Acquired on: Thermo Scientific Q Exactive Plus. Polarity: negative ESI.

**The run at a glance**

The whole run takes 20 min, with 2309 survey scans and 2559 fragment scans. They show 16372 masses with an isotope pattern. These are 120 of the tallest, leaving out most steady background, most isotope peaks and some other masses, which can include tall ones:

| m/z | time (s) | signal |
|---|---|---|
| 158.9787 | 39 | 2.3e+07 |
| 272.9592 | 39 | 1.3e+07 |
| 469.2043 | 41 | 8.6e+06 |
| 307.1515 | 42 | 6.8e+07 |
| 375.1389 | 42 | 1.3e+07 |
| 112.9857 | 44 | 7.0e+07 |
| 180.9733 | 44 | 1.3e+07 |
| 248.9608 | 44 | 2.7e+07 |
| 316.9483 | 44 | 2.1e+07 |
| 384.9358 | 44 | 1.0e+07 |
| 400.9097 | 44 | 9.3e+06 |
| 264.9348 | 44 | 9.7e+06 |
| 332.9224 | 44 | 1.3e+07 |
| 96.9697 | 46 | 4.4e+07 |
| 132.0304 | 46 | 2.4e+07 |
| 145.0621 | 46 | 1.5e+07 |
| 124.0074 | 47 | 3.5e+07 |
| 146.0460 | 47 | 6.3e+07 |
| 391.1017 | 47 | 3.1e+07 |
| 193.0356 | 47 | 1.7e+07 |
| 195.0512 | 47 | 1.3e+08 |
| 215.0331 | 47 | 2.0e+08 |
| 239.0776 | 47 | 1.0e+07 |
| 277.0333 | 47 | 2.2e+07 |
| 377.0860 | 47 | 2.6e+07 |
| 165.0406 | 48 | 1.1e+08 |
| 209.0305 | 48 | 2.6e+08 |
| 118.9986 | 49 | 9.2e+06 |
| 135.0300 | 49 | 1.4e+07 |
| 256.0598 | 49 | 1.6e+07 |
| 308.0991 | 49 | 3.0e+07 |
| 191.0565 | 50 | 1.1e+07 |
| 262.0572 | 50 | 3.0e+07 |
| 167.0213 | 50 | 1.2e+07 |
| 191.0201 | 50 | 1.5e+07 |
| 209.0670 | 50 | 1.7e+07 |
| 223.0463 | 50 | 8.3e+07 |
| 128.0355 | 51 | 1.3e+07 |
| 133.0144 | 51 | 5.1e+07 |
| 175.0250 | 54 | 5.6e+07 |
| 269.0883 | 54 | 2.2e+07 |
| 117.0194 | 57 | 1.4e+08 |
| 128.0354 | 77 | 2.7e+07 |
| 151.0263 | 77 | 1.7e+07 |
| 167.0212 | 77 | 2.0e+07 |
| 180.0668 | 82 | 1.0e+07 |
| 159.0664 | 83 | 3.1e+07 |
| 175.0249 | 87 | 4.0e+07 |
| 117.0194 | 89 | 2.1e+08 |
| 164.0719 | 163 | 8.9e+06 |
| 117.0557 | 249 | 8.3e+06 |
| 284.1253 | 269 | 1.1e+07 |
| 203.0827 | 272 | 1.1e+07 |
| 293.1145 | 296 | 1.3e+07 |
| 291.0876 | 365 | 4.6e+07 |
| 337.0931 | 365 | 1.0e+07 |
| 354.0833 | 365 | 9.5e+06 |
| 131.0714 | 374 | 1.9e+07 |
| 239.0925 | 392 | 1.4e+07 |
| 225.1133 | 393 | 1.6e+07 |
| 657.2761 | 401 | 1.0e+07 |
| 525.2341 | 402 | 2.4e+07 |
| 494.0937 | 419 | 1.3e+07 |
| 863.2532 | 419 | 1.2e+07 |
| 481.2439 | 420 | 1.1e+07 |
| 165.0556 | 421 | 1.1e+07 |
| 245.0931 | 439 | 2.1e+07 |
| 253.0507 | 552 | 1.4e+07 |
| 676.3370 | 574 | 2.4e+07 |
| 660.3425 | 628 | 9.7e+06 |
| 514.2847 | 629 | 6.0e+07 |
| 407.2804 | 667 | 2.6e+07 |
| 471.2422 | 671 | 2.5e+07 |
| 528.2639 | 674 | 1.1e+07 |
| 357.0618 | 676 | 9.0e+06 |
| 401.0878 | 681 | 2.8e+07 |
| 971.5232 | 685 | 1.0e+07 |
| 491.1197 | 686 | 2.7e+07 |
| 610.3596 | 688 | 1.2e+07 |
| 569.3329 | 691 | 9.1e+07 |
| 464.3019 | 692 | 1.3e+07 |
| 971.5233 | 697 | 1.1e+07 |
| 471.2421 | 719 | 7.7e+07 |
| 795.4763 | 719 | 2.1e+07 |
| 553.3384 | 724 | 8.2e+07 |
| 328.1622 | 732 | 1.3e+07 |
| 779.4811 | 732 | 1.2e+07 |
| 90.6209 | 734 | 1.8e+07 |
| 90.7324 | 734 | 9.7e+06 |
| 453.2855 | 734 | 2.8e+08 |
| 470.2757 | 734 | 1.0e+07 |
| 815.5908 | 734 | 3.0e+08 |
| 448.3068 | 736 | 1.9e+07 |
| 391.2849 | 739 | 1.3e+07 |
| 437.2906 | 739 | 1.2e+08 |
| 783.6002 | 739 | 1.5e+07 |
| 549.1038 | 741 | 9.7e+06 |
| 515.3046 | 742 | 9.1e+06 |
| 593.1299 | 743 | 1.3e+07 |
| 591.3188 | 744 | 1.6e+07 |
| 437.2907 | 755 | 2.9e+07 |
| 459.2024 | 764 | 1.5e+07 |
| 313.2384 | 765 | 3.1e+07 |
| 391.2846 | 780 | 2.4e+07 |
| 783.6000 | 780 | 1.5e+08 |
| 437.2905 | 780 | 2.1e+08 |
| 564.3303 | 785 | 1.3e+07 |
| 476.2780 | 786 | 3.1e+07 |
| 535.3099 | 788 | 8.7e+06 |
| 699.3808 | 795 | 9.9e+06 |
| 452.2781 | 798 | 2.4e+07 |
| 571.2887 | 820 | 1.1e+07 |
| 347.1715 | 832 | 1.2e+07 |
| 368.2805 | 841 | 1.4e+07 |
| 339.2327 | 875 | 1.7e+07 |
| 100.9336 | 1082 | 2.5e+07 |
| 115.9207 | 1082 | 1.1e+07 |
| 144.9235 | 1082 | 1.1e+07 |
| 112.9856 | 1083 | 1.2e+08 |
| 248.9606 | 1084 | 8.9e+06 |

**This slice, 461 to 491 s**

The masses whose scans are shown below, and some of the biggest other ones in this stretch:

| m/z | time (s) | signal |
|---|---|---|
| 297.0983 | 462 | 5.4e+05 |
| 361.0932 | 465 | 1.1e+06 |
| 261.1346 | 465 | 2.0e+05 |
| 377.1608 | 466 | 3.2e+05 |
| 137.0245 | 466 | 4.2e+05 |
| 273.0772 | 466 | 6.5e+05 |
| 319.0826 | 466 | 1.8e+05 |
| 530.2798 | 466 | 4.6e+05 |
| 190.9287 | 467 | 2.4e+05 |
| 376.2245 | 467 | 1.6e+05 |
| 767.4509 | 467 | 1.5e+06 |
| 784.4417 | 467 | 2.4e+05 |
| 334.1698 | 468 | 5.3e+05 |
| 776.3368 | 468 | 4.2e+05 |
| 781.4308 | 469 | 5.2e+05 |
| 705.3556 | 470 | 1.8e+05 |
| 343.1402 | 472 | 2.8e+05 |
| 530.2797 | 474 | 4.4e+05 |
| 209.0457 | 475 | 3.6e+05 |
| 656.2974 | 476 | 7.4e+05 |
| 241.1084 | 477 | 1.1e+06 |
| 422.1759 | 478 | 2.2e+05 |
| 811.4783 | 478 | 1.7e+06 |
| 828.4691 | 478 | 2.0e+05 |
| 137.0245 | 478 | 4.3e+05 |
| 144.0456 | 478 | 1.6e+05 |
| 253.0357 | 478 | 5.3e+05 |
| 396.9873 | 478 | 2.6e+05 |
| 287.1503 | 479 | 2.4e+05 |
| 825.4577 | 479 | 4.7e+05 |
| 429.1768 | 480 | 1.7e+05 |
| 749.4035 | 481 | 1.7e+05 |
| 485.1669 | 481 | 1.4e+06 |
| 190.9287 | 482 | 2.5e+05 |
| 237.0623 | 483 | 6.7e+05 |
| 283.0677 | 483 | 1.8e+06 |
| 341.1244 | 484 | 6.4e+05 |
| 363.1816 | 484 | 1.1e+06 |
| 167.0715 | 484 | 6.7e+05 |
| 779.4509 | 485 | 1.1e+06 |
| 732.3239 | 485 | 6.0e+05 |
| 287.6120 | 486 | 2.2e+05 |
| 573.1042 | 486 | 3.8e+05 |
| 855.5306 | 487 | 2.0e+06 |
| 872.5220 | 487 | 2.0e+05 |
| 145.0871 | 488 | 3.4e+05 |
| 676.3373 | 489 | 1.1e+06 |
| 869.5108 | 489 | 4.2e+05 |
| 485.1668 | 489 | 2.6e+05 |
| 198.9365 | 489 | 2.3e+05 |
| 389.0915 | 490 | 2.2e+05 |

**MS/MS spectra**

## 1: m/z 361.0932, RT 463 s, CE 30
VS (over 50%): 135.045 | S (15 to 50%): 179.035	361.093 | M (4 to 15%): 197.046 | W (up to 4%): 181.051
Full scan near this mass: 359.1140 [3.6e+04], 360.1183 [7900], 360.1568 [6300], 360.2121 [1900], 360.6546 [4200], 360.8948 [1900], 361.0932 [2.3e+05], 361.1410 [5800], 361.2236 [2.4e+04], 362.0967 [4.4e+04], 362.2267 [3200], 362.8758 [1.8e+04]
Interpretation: C18H17O8-; most likely C18H18O8 as [M-H]-. No structure assigned. (p = 0.94).
Peaks:
- 135.045: C8H7O2-
- 179.035: C9H7O4- (loss of C9H10O4)
- 197.046: C9H9O5- (loss of C9H8O3)
- 361.093: C18H17O8- precursor

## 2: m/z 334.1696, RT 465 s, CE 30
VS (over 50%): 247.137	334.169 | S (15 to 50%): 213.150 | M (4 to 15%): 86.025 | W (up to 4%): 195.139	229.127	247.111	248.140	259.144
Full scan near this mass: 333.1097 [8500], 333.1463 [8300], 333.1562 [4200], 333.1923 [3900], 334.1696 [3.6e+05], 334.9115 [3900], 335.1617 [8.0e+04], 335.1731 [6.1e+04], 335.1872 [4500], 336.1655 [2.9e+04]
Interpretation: C15H28NO5S-; most likely C15H29NO5S as [M-H]-. No structure assigned. (p = 0.95). Likely class: Carboxylic acids and derivatives.
Peaks:
- 86.025: C3H4NO2-
- 213.150: C12H21O3- (loss of C3H7NO2S)
- 247.137: C12H23O3S- (loss of C3H5NO2)
- 334.169: C15H28NO5S- precursor

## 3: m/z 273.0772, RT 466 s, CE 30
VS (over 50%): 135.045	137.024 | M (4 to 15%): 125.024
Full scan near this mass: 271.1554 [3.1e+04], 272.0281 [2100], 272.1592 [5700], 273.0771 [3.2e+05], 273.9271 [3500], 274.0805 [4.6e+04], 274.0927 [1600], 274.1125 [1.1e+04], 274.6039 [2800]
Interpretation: Composition C15H13O5-; not identified further. (p = 1.00).
Peaks:
- 125.024: C6H5O3- (loss of C9H8O2)
- 135.045: C8H7O2- (loss of C7H6O3)
- 137.024: C7H5O3- (loss of C8H8O2)

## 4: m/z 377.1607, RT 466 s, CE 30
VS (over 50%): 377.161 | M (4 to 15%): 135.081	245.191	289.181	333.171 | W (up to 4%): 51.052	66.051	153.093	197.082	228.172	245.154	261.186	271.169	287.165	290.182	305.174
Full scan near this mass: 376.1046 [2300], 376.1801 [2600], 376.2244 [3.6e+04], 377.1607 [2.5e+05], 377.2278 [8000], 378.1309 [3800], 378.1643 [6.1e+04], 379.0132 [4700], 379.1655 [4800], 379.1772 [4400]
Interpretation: C20H25O7-; most likely C20H26O7 as [M-H]-. No structure assigned. (p = 0.97).
Peaks:
- 135.081: C9H11O-
- 197.082: C10H13O4- (loss of C10H12O3)
- 245.154: C16H21O2- (loss of C4H4O5)
- 245.191: C17H25O- (loss of C3O6)
- 261.186: C17H25O2- (loss of C3O5)
- 271.169: C18H23O2- (loss of C2H2O5)
- 287.165: C18H23O3- (loss of C2H2O4)
- 289.181: C18H25O3- (loss of C2O4)
- 333.171: C19H25O5- (loss of CO2)
- 377.161: C20H25O7- precursor
Candidates for C20H26O7 [M-H]-, with the chance of each:
- Viburspiran, CCCCCC1C2C(=O)OC(=O)C23CCC12C(=O)OC(=O)C2CC(C)C3O: 0.19
- CC12CCC(C(=O)OC(=O)C34CCC(C)(C(=O)O3)C4(C)C)(OC1=O)C2(C)C: 0.08
- none of these: 0.73

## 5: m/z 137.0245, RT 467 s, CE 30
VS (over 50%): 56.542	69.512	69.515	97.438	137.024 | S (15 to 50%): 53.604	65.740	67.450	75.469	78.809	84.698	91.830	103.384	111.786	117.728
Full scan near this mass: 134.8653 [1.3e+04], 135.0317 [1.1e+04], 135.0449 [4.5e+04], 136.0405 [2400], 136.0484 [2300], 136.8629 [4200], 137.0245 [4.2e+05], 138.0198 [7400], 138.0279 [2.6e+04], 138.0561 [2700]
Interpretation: Elutes with scan 3, which has this ion among its fragments, so it may be a piece formed before the scan. Going by this scan only: Composition C7H5O3-; not identified further. Possibly formed in the source. Some main peaks are unassigned, so the spectrum may be mixed.

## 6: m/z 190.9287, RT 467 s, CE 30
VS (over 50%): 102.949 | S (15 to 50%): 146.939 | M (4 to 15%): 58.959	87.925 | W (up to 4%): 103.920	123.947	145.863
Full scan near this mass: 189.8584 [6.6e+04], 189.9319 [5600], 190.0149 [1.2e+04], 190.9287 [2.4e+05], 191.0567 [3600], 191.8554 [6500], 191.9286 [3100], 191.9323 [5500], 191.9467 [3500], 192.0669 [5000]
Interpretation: Reads as inorganic or metal-containing ion. (p = 0.80)

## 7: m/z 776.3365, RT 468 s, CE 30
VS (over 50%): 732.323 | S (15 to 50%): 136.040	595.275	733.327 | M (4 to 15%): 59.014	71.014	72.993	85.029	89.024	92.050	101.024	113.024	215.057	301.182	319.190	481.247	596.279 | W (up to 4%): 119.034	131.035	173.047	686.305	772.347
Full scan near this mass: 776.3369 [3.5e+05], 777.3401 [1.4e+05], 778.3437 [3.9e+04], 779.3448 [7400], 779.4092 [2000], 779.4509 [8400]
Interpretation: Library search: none. No confident formula.

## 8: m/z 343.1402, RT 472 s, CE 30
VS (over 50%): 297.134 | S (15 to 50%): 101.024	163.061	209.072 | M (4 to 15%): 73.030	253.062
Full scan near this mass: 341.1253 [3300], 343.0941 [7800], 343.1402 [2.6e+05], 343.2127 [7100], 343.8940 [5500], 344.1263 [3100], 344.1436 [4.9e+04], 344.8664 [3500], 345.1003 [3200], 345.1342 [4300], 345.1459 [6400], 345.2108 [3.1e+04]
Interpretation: Composition C16H23O8-; not identified further. (p = 1.00).
Peaks:
- 73.030: C3H5O2-
- 101.024: C4H5O3-
- 163.061: C6H11O5- (loss of C10H12O3)
- 297.134: C15H21O6- (loss of CH2O2)

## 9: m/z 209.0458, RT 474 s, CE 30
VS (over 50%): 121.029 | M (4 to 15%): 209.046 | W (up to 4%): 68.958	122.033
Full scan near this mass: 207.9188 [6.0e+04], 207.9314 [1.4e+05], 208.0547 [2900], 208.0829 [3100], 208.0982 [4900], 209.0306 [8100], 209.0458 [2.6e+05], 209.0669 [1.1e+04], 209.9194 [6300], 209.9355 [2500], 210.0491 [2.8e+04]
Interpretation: C10H9O5-; most likely C10H10O5 as [M-H]-. No structure assigned. (p = 0.77).
Peaks:
- 121.029: C7H5O2- (loss of C3H4O3)
- 209.046: C10H9O5- precursor

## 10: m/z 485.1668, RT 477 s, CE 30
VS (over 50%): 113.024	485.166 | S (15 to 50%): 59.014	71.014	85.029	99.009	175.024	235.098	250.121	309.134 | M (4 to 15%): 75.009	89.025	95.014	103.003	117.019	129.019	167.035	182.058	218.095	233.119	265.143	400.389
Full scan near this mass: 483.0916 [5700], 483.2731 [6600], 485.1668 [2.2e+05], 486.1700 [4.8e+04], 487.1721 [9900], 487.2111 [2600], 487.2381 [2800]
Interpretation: Composition C22H29O12-; not identified further. (p = 1.00).
Peaks:
- 59.014: C2H3O2-
- 71.014: C3H3O2-
- 75.009: C2H3O3-
- 85.029: C4H5O2-
- 89.025: C3H5O3-
- 95.014: C5H3O2-
- 99.009: C4H3O3-
- 103.003: C3H3O4-
- 113.024: C5H5O3-
- 117.019: C4H5O4-
- 129.019: C5H5O4-
- 167.035: C8H7O4-
- 175.024: C6H7O6-
- 218.095: C13H14O3-•
- 233.119: C14H17O3-
- 235.098: C13H15O4-
- 250.121: C14H18O4-•
- 265.143: C15H21O4-
- 309.134: C16H21O6- (loss of C6H8O6)
- 485.166: C22H29O12- precursor

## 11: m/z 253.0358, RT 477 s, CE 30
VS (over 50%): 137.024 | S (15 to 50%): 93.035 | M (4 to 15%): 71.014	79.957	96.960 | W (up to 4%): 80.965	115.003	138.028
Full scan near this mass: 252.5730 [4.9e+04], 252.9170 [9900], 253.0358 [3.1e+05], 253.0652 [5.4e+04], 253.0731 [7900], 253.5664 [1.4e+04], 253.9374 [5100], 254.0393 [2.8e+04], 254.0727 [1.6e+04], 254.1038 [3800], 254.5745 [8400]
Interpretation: C11H9O7-; most likely C11H10O7 as [M-H]-. No structure assigned. (p = 0.98). Likely class: Benzene and substituted derivatives.
Peaks:
- 71.014: C3H3O2- (loss of C8H6O5)
- 93.035: C6H5O- (loss of C5H4O6)
- 137.024: C7H5O3- (loss of C4H4O4)
Candidates for C11H10O7 [M-H]-, with the chance of each:
- 2-(4-hydroxybenzoyl)oxybutanedioic acid, O=C(O)CC(OC(=O)c1ccc(O)cc1)C(=O)O: 0.10
- 2-(2-hydroxybenzoyl)oxybutanedioic acid, O=C(O)CC(OC(=O)c1ccccc1O)C(=O)O (in silico): 0.05
- none of these: 0.85

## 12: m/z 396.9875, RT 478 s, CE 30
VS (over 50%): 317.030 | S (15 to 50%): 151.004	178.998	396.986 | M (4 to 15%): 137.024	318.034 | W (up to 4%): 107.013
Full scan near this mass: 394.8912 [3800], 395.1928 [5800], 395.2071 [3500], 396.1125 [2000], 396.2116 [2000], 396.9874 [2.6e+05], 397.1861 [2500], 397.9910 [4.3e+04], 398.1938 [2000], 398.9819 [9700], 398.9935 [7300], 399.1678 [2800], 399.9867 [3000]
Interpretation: [M-H]- of C15H10O11S; a weak lead is O=c1c(O)c(-c2cc(O)c(O)c(OS(=O)(=O)O)c2)oc2cc(O)cc(O)c12 or something close to it. (p = 0.52). Likely class: Flavonoids.
Peaks:
- 137.024: C7H5O3-
- 317.030: C15H9O8- (loss of SO3)
- 396.986: C15H9O11S- precursor
Candidates for C15H10O11S [M-H]-, with the chance of each:
- O=c1c(O)c(-c2cc(O)c(O)c(OS(=O)(=O)O)c2)oc2cc(O)cc(O)c12: 0.36
- O=c1c(OS(=O)(=O)O)c(-c2cc(O)c(O)c(O)c2)oc2cc(O)cc(O)c12: 0.05
- none of these: 0.59

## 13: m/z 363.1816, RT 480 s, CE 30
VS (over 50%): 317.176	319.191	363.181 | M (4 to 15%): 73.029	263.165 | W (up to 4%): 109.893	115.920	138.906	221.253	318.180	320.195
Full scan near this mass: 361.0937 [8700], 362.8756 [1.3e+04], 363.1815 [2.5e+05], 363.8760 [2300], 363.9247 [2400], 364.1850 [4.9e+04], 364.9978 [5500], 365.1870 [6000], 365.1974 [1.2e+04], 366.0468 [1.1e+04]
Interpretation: Composition C20H27O6-; not identified further. (p = 1.00).
Peaks:
- 73.029: C3H5O2-
- 263.165: C16H23O3- (loss of C4H4O3)
- 317.176: C19H25O4- (loss of CH2O2)
- 319.191: C19H27O4- (loss of CO2)
- 363.181: C20H27O6- precursor

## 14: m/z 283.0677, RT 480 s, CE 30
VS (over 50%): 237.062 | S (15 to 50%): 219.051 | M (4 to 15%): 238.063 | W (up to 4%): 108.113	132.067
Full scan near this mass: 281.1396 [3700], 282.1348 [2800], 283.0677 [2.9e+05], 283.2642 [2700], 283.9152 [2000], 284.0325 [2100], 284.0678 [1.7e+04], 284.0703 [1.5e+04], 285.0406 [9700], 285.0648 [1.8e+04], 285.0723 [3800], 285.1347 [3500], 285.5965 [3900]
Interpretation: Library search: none. Tentative formulas, best first: C9H15O10-, score 0.88. If C9H15O10-: fragment formulas: 237.062 C8H13O8-, 219.051 C8H11O7-. Precursor loses CH2O2 to 237.062, CH2O2 + H2O to 219.051.

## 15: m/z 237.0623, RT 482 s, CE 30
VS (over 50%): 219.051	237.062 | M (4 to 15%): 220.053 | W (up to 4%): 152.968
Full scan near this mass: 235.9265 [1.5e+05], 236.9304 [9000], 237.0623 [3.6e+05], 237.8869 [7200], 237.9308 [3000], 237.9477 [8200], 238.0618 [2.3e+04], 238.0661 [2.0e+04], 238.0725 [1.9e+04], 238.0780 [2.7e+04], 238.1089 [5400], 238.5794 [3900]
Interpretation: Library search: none. Tentative formulas, best first: C8H13O8-, score 0.62; C9H17O3S2-, score 0.08. Top candidate: [M-H]- of C8H14O8. Precursor loses H2O to 219.051.

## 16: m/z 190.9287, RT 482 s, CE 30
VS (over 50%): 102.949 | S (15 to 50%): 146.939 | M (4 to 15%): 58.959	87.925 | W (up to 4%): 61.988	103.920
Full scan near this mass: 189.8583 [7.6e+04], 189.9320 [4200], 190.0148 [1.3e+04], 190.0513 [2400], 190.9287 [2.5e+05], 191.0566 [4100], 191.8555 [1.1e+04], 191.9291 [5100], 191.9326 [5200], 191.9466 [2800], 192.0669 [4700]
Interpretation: Reads as inorganic or metal-containing ion. (p = 0.80)

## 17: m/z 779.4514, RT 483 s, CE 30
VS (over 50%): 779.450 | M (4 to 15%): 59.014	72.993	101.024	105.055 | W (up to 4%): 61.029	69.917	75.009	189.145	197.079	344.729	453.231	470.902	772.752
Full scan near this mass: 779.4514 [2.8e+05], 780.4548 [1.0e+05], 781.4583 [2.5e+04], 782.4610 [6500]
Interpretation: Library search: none. No confident formula.

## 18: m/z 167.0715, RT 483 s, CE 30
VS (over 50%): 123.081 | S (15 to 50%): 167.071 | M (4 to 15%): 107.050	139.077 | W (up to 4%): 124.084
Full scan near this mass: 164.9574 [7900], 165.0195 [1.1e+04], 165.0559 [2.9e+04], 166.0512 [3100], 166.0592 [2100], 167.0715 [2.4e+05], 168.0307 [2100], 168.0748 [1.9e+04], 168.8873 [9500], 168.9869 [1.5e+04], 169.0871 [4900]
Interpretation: C9H11O3-; most likely C9H12O3 as [M-H]-. No structure assigned. (p = 0.99).
Peaks:
- 107.050: C7H7O- (loss of C2H4O2)
- 123.081: C8H11O- (loss of CO2)
- 139.077: C8H11O2- (loss of CO)
- 167.071: C9H11O3- precursor

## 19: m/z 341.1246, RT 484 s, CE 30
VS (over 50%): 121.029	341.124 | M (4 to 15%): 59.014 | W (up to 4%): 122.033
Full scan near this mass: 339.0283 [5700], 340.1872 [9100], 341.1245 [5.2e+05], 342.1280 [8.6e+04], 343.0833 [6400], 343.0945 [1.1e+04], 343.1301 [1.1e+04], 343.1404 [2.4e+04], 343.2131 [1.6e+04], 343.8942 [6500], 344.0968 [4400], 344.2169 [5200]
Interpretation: C16H21O8-; most likely C16H22O8 as [M-H]-. No structure assigned. (p = 0.99). Likely class: Benzene and substituted derivatives.
Peaks:
- 59.014: C2H3O2-
- 121.029: C7H5O2-
- 341.124: C16H21O8- precursor
Candidates for C16H22O8 [M-H]-, with the chance of each:
- O=C(O)c1ccc(C(=O)OCCOCCOCCOCCO)cc1 (in silico): 0.15
- bis[2-(2-hydroxyethoxy)ethyl] benzene-1,4-dicarboxylate, O=C(OCCOCCO)c1ccc(C(=O)OCCOCCO)cc1: 0.05
- O=C(O)c1cccc(C(=O)OCCOCCOCCOCCO)c1 (in silico): 0.03
- none of these: 0.77

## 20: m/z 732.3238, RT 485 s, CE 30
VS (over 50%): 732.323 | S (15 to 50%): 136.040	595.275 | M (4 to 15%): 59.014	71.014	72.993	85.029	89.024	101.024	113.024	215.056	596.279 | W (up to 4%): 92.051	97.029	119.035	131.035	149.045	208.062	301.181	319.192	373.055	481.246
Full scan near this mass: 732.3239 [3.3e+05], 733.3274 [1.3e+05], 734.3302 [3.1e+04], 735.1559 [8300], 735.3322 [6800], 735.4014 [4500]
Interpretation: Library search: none. Tentative formulas, best first: C37H50NO14-, score 0.64. Top candidate: [M-H]- of C37H51NO14. If C37H50NO14-: fragment formulas: 595.275 C30H43O12-, 319.192 C19H27O4-, 301.181 C19H25O3-, 215.056 C9H11O6-, 208.062 C10H10NO4-, 149.045 C5H9O5-, 136.040 C7H6NO2-, 131.035 C5H7O4-, 119.035 C4H7O4-, 113.024 C5H5O3-, 101.024 C4H5O3-, 97.029 C5H5O2-, 92.051 C6H6N-, 89.024 C3H5O3-, 85.029 C4H5O2-, 72.993 C2HO3-, 71.014 C3H3O2-, 59.014 C2H3O2-.

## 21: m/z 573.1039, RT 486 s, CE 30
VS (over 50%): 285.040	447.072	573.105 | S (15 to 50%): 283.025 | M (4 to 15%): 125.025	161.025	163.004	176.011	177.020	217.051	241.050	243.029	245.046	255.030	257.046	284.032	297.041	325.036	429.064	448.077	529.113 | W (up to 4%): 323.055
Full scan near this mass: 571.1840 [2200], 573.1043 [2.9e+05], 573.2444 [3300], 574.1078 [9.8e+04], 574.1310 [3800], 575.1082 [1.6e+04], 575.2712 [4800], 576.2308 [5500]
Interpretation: [M-H]- of C30H22O12; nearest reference c1c(O)c2c(c3c1OC(=O)C31c3c(O)cc(O)cc3OC1c1ccc(O)c(O)c1)OC(c1ccc(O)c(O)c1)C(O)C2, or a close isomer.
Peaks:
- 125.025: C6H5O3-
- 161.025: C9H5O3-
- 177.020: C9H5O4-
- 217.051: C12H9O4-
- 241.050: C14H9O4-
- 243.029: C13H7O5-
- 245.046: C13H9O5-
- 257.046: C14H9O5-
- 284.032: C15H8O6-•
- 285.040: C15H9O6-
- 323.055: C18H11O6-
- 447.072: C24H15O9- (loss of C6H6O3)
- 529.113: C29H21O10- (loss of CO2)
- 573.105: C30H21O12- precursor

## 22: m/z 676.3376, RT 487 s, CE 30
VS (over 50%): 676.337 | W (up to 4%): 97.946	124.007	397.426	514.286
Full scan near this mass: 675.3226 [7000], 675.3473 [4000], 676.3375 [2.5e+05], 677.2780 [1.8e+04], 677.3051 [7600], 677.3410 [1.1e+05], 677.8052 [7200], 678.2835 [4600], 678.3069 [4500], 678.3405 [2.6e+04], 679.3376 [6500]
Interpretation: [M-H]- of C32H55NO12S; a weak lead is CC(CCC(=O)NCCS(=O)(=O)O)C1CCC2C3C(O)CC4CC(OC5OC(CO)C(O)C(O)C5O)CCC4(C)C3CC(O)C12C or something close to it. (p = 0.51).
Peaks:
- 124.007: C2H6NO3S-
- 514.286: C22H44NO12- (loss of C10H10S)
- 676.337: C32H54NO12S- precursor
Candidates for C32H55NO12S [M-H]-, with the chance of each:
- CC(CCC(=O)NCCS(=O)(=O)O)C1CCC2C3C(O)CC4CC(OC5OC(CO)C(O)C(O)C5O)CCC4(C)C3CC(O)C12C: 0.42
- CC(CCC(=O)NCCS(=O)(=O)O)C1CCC2(O)C3C(O)CC4CC(OC5OC(CO)C(O)C(O)C5O)CCC4(C)C3CCC12C (in silico): 0.03
- none of these: 0.55

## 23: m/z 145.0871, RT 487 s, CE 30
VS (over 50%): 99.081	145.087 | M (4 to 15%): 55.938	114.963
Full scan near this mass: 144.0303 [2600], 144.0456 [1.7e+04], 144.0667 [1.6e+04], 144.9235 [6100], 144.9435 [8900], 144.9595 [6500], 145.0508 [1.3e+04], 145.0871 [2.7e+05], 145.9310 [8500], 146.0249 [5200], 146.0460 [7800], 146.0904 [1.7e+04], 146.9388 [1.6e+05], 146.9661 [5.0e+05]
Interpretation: Composition C7H13O3-; not identified further. (p = 0.99).
Peaks:
- 99.081: C6H11O- (loss of CH2O2)
- 145.087: C7H13O3- precursor

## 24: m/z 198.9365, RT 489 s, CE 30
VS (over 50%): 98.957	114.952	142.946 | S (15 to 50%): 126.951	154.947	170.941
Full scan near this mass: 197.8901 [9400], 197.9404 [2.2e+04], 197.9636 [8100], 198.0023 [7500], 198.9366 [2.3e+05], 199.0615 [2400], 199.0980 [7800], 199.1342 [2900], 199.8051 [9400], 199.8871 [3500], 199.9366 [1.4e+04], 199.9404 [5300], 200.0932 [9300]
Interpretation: Reads as inorganic or metal-containing ion. (p = 0.80)

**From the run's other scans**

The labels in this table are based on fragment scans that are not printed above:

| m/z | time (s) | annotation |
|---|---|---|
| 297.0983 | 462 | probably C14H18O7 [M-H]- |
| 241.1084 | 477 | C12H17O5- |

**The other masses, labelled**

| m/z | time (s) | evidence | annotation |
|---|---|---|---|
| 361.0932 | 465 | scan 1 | probably C18H18O8 [M-H]- |
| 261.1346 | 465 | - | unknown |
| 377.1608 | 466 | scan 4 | probably C20H26O7 [M-H]- |
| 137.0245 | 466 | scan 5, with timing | C7H5O3-, probably an in-source fragment of the molecule that gives 273.0772 (C15H13O5-) |
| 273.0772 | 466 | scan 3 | C15H13O5- |
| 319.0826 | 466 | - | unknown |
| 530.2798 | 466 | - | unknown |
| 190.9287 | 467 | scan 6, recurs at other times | probably an inorganic or metal-containing ion (perhaps background, or a peak's tail) |
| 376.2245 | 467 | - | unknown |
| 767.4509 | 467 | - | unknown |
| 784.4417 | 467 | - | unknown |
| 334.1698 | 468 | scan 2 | probably C15H29NO5S [M-H]- |
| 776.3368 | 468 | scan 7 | unknown |
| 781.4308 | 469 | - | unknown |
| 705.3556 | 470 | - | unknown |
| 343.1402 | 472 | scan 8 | C16H23O8- |
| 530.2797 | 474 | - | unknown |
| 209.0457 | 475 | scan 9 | probably C10H10O5 [M-H]- |
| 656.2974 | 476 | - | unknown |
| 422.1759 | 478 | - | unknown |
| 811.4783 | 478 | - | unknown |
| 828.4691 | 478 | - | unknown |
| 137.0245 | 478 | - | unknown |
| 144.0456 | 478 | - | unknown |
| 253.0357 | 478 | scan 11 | probably C11H10O7 [M-H]- |
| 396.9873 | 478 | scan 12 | tentatively O=c1c(O)c(-c2cc(O)c(O)c(OS(=O)(=O)O)c2)oc2cc(O)cc(O)c12 or an isomer, C15H10O11S [M-H]- |
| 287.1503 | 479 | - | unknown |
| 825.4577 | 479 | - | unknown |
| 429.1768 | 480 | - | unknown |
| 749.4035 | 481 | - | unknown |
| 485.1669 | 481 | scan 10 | C22H29O12- |
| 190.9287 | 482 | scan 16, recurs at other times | probably an inorganic or metal-containing ion (perhaps background, or a peak's tail) |
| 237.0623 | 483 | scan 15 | unknown |
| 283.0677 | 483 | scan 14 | unknown |
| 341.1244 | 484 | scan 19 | probably C16H22O8 [M-H]- |
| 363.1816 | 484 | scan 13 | C20H27O6- |
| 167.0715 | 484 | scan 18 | probably C9H12O3 [M-H]- |
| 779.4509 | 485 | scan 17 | unknown |
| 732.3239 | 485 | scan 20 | unknown |
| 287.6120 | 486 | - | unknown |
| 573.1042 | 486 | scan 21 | tentatively O=C1Oc2cc(O)c3c(c2C12c1c(O)cc(O)cc1OC2c1ccc(O)c(O)c1)OC(c1ccc(O)c(O)c1)C(O)C3 or an isomer, C30H22O12 [M-H]- |
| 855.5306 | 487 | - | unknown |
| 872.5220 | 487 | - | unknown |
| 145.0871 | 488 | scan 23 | C7H13O3- |
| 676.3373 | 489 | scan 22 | tentatively CC(CCC(=O)NCCS(=O)(=O)O)C1CCC2C3C(O)CC4CC(OC5OC(CO)C(O)C(O)C5O)CCC4(C)C3CC(O)C12C or an isomer, C32H55NO12S [M-H]- |
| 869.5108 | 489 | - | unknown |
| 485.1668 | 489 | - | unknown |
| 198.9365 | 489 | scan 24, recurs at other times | probably an inorganic or metal-containing ion (perhaps background, or a peak's tail) |
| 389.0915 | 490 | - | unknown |